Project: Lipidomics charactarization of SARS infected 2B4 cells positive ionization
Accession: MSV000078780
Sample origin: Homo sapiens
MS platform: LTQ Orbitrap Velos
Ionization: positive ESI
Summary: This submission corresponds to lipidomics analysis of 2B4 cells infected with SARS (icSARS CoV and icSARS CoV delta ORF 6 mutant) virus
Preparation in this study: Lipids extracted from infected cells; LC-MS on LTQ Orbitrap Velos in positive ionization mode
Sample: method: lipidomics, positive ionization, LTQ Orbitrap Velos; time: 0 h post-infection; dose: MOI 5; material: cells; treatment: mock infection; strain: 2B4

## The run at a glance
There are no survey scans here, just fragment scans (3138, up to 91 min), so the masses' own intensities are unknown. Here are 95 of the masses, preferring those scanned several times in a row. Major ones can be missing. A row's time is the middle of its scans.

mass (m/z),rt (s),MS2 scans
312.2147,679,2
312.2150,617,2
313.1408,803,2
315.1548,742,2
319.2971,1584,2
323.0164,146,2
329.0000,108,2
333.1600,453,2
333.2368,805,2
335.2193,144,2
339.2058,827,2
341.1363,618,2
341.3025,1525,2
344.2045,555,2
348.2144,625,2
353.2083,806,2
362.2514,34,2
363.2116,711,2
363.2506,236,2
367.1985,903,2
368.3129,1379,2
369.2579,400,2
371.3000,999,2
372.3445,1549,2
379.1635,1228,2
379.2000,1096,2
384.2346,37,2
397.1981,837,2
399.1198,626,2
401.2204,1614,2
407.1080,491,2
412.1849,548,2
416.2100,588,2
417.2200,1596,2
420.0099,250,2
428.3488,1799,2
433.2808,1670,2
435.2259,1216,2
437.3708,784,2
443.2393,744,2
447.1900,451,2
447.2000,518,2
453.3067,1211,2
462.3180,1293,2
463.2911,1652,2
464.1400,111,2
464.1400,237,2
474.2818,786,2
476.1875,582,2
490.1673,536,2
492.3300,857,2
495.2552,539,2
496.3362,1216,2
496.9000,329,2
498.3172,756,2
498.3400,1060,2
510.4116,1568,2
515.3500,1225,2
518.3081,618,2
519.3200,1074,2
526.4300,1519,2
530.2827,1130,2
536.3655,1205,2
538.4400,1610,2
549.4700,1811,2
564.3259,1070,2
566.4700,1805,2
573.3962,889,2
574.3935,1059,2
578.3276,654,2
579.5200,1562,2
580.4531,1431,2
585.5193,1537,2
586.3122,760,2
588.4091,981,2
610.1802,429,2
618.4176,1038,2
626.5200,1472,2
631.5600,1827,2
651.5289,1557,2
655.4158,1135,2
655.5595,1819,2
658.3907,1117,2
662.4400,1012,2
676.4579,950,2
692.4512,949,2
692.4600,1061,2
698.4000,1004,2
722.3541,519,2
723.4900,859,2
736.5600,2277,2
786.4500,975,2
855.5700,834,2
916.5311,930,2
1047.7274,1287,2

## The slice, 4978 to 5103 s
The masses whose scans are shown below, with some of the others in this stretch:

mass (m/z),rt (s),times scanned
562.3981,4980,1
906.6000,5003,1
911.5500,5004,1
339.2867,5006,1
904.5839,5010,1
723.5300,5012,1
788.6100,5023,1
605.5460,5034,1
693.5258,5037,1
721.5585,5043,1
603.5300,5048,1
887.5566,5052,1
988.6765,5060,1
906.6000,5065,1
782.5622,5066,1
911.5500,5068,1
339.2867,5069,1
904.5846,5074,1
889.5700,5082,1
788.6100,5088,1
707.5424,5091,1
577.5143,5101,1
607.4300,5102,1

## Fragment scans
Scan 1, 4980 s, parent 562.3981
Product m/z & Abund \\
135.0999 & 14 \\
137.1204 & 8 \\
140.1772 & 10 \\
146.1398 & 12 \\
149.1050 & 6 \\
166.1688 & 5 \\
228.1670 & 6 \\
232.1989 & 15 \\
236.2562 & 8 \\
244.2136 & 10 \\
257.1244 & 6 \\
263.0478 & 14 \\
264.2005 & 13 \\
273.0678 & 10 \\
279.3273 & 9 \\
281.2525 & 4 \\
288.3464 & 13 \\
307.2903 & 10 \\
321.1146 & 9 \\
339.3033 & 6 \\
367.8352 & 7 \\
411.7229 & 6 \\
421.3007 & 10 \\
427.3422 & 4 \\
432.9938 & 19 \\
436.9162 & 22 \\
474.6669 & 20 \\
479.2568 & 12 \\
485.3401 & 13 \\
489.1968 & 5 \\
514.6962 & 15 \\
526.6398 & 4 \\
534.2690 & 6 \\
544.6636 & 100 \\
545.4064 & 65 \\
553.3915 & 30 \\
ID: Low-mass fragments fit 146.1398 C5H16N5+, 135.0999 C6H15O3+. Formula: undetermined. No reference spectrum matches.

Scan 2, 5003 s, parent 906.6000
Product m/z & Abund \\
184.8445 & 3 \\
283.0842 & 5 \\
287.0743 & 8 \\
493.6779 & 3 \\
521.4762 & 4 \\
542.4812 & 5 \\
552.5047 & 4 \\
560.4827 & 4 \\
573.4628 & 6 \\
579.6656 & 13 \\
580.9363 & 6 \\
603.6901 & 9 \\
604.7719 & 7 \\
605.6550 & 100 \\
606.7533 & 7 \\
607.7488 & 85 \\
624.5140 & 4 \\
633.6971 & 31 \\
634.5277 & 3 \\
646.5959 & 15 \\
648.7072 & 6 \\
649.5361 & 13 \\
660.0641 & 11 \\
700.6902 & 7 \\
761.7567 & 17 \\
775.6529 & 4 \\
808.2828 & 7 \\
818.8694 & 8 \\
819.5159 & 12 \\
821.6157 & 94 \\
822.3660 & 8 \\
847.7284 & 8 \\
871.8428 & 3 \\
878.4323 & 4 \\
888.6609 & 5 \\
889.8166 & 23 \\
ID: A weak lead: PI 38:3, C47H85O13P, [M+NH4]+.

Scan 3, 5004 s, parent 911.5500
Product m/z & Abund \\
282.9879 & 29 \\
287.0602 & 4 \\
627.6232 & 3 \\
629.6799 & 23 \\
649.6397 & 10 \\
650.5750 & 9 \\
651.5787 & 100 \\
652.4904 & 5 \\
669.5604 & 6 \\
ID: A weak lead: PI 38:3, C47H85O13P, [M+Na]+. A better scan would help confirm this.

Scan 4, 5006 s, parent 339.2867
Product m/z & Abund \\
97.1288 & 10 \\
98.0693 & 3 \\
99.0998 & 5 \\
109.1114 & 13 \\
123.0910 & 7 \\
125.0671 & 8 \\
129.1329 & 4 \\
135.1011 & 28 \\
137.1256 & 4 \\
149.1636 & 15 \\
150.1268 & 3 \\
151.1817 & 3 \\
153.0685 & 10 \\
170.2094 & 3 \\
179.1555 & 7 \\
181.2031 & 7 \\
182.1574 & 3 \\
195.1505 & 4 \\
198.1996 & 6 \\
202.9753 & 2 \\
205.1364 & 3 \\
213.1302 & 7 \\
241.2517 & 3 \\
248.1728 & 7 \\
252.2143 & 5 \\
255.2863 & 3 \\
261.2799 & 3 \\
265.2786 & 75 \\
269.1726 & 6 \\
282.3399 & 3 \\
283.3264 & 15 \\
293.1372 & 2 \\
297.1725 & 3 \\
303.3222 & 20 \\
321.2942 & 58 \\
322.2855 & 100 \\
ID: Best ion formula, uncertain: C21H39O3+. Some main peaks are unassigned, so the spectrum may be mixed.

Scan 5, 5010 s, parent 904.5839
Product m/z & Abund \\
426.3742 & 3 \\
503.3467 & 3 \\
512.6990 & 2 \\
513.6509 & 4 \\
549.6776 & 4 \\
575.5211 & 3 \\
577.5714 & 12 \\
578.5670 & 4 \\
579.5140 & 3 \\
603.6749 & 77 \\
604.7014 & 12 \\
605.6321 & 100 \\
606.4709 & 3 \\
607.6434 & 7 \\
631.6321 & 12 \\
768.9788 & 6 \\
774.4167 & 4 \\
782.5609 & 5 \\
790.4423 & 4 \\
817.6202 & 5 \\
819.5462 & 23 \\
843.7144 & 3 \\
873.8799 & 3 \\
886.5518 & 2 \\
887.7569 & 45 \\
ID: Best ion formula, uncertain: C47H87NO13P+.

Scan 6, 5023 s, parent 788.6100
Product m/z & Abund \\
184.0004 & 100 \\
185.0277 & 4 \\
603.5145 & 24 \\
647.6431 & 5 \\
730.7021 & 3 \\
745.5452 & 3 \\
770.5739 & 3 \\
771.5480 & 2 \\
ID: Best ion formula, uncertain: C44H87NO8P+. A better scan would help confirm this.

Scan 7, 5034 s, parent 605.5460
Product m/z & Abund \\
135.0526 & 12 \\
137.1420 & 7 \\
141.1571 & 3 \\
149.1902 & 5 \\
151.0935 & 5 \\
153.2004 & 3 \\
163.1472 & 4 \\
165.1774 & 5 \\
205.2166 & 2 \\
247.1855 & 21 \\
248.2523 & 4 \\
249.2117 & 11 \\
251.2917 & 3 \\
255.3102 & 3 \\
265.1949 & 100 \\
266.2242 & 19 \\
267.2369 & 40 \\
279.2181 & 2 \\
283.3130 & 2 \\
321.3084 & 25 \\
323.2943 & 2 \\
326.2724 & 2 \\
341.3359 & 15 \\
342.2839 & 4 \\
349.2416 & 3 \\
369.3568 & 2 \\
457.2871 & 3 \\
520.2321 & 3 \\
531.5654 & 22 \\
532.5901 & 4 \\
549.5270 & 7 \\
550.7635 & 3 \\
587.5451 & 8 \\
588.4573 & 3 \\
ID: Composition C39H73O4+; not identified further. A better scan would help confirm this.

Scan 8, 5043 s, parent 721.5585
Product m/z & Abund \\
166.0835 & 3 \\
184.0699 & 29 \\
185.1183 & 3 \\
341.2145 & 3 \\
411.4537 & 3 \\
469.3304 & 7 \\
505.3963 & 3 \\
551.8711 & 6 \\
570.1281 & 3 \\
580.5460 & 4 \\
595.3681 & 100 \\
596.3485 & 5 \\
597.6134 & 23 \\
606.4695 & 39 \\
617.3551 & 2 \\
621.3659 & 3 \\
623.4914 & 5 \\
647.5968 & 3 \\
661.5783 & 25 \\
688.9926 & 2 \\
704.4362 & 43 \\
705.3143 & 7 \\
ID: Best ion formula, uncertain: C42H78N2O5P+. A better scan would help confirm this. Some main peaks are unassigned, so the spectrum may be mixed.

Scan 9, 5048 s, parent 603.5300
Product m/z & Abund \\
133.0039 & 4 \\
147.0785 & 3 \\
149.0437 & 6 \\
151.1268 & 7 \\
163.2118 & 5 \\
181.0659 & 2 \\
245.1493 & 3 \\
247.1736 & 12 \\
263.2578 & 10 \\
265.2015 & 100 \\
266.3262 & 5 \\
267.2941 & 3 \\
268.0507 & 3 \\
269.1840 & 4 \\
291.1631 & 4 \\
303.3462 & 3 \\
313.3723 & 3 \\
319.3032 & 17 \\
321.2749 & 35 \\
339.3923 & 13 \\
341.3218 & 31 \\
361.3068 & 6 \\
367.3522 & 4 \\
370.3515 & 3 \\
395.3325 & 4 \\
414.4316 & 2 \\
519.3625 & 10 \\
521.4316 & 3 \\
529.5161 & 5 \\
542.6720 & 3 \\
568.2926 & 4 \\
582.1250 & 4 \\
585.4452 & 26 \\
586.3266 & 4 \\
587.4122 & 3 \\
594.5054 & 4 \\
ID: Best ion formula, uncertain: C39H71O4+.

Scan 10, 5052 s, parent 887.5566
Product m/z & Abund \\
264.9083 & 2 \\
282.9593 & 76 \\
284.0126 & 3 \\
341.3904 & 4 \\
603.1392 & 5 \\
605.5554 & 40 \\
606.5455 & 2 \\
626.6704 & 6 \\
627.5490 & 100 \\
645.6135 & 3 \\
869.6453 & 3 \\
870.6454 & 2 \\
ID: Best ion formula, uncertain: C47H84O13P+. A better scan would help confirm this.

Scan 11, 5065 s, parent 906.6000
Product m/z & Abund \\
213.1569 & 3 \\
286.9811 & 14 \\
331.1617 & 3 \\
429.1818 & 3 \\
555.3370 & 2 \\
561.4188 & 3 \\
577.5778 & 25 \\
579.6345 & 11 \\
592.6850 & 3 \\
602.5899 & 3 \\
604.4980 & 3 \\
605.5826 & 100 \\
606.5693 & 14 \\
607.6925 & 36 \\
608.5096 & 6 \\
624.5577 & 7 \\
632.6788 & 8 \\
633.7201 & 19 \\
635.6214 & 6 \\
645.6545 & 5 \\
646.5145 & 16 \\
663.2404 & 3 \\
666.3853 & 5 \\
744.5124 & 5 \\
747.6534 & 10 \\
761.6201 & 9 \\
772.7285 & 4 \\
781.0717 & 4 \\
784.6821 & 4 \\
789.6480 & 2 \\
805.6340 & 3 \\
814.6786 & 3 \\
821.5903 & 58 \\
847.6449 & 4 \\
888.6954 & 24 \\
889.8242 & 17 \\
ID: Best ion formula, uncertain: C47H89NO13P+. This ion alone may not settle the call.

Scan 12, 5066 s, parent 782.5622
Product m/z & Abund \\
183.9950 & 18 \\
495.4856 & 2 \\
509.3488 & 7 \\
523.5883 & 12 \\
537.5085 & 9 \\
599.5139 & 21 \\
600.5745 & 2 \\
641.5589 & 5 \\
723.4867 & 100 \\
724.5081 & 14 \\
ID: Best ion formula, uncertain: C42H82NNaO8P+. Likely class: Glycerophospholipids.
Assigned peaks: 723.4867 C39H73NaO8P+

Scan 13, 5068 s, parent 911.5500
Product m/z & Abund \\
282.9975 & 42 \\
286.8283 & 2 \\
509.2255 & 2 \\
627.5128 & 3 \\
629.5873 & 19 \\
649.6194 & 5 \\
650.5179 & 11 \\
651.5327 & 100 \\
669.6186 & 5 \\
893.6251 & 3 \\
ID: A weak lead: PI 38:3, C47H85O13P, [M+Na]+. A better scan would help confirm this.
Assigned peaks: 649.6194 C44H82NaO+

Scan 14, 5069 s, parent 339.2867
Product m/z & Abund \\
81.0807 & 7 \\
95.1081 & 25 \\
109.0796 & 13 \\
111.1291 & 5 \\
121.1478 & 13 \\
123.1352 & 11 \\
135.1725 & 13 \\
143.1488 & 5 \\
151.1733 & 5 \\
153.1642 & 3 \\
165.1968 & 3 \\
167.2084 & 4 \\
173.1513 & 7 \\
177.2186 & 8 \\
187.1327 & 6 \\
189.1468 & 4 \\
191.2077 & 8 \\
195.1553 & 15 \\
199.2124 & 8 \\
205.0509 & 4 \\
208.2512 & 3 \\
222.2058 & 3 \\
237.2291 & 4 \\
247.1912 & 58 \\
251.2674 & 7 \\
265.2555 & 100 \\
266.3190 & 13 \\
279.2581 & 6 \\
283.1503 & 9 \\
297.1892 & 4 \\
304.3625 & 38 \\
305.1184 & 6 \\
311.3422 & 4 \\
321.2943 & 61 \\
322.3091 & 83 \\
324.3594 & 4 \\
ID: Best ion formula, uncertain: C21H39O3+. A better scan would help confirm this. Some main peaks are unassigned, so the spectrum may be mixed.

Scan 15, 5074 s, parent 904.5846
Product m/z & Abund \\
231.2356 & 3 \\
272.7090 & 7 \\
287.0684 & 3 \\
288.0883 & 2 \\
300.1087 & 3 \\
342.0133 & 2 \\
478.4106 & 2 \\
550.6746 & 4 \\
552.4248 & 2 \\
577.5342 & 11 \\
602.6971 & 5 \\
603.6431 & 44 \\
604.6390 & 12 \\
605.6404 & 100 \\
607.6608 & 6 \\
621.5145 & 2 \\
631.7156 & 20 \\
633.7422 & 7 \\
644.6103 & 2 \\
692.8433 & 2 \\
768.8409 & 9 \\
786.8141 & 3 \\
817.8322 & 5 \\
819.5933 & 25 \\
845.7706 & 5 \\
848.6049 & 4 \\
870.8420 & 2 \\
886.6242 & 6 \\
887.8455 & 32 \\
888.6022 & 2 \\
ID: Best ion formula, uncertain: C47H87NO13P+.

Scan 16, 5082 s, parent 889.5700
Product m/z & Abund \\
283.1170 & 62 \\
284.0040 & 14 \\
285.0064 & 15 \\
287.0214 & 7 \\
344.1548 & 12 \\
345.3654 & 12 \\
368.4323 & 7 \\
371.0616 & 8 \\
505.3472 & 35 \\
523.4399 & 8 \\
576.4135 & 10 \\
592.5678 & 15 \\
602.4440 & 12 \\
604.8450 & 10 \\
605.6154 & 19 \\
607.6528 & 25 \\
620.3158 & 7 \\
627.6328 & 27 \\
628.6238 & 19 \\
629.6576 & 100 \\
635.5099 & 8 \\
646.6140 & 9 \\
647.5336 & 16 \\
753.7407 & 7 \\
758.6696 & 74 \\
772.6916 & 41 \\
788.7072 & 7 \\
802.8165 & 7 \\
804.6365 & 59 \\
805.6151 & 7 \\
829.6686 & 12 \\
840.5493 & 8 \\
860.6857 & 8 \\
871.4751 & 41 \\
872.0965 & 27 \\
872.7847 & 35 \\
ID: Best ion formula, uncertain: C47H86O13P+. This ion alone may not settle the call.

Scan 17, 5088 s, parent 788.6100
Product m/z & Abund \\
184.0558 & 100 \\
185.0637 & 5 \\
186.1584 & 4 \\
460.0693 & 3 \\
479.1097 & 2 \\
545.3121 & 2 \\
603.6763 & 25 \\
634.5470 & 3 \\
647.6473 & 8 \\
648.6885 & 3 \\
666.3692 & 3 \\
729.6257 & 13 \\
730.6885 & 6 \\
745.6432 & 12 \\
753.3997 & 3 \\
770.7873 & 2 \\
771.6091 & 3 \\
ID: Best ion formula, uncertain: C44H87NO8P+. Some main peaks are unassigned, so the spectrum may be mixed.

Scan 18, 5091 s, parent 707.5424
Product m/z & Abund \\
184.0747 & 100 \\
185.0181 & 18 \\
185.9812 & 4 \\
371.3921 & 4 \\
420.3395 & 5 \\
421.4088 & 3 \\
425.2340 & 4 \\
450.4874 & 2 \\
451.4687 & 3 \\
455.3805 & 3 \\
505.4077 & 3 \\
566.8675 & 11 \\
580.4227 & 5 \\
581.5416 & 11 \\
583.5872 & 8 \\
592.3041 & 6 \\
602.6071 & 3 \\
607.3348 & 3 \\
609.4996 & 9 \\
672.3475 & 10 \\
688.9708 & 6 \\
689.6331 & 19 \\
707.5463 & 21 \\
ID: A weak lead: SM 36:4;O2, C41H77N2O6P, [M+H-H2O]+.
Assigned peaks: 707.5463 C41H76N2O5P+ precursor | 583.5872 C40H75N2+ | 184.0747 C12H10NO+

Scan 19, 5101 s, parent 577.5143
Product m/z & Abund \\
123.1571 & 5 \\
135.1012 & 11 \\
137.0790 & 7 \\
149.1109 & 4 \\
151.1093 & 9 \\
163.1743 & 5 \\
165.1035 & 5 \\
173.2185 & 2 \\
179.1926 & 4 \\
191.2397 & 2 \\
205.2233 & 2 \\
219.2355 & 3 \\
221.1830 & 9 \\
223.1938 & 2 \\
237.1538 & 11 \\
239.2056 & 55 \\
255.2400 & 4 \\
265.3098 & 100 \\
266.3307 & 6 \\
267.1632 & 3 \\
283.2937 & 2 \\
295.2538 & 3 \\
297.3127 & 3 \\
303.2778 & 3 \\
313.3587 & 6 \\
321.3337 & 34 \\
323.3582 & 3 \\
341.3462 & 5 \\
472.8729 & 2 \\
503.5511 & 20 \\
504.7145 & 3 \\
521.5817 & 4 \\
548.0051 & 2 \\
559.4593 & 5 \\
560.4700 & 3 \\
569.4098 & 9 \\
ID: Composition C37H69O4+; not identified further. A better scan would help confirm this.

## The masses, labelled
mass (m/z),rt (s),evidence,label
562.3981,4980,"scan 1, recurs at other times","unassigned (perhaps background, or a peak's tail)"
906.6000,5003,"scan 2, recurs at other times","tentatively PI 38:3, C47H85O13P [M+NH4]+ (perhaps background, or a peak's tail)"
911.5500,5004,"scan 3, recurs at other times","tentatively PI 38:3, C47H85O13P [M+Na]+ (perhaps background, or a peak's tail)"
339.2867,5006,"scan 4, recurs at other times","tentatively C21H39O3+ (the spectrum may be mixed) (perhaps background, or a peak's tail)"
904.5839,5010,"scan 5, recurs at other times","tentatively C47H87NO13P+ (perhaps background, or a peak's tail)"
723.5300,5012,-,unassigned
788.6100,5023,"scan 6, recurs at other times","tentatively C44H87NO8P+ (perhaps background, or a peak's tail)"
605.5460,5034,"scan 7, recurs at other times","probably C39H73O4+ (perhaps background, or a peak's tail)"
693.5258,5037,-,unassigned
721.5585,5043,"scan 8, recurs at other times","tentatively C42H78N2O5P+ (the spectrum may be mixed) (perhaps background, or a peak's tail)"
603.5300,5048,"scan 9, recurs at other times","tentatively C39H71O4+ (perhaps background, or a peak's tail)"
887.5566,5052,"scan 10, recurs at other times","tentatively C47H84O13P+ (perhaps background, or a peak's tail)"
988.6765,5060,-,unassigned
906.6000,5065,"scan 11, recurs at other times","tentatively C47H89NO13P+ (perhaps background, or a peak's tail)"
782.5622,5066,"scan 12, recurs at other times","tentatively C42H82NNaO8P+ (perhaps background, or a peak's tail)"
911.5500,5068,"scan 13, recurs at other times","tentatively PI 38:3, C47H85O13P [M+Na]+ (perhaps background, or a peak's tail)"
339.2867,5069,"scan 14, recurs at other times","tentatively C21H39O3+ (the spectrum may be mixed) (perhaps background, or a peak's tail)"
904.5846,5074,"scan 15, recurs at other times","tentatively C47H87NO13P+ (perhaps background, or a peak's tail)"
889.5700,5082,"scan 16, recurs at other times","tentatively C47H86O13P+ (perhaps background, or a peak's tail)"
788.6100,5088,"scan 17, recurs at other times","tentatively C44H87NO8P+ (the spectrum may be mixed) (perhaps background, or a peak's tail)"
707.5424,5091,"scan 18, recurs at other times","tentatively SM 36:4;O2, C41H77N2O6P [M+H-H2O]+ (perhaps background, or a peak's tail)"
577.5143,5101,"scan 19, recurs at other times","probably C37H69O4+ (perhaps background, or a peak's tail)"
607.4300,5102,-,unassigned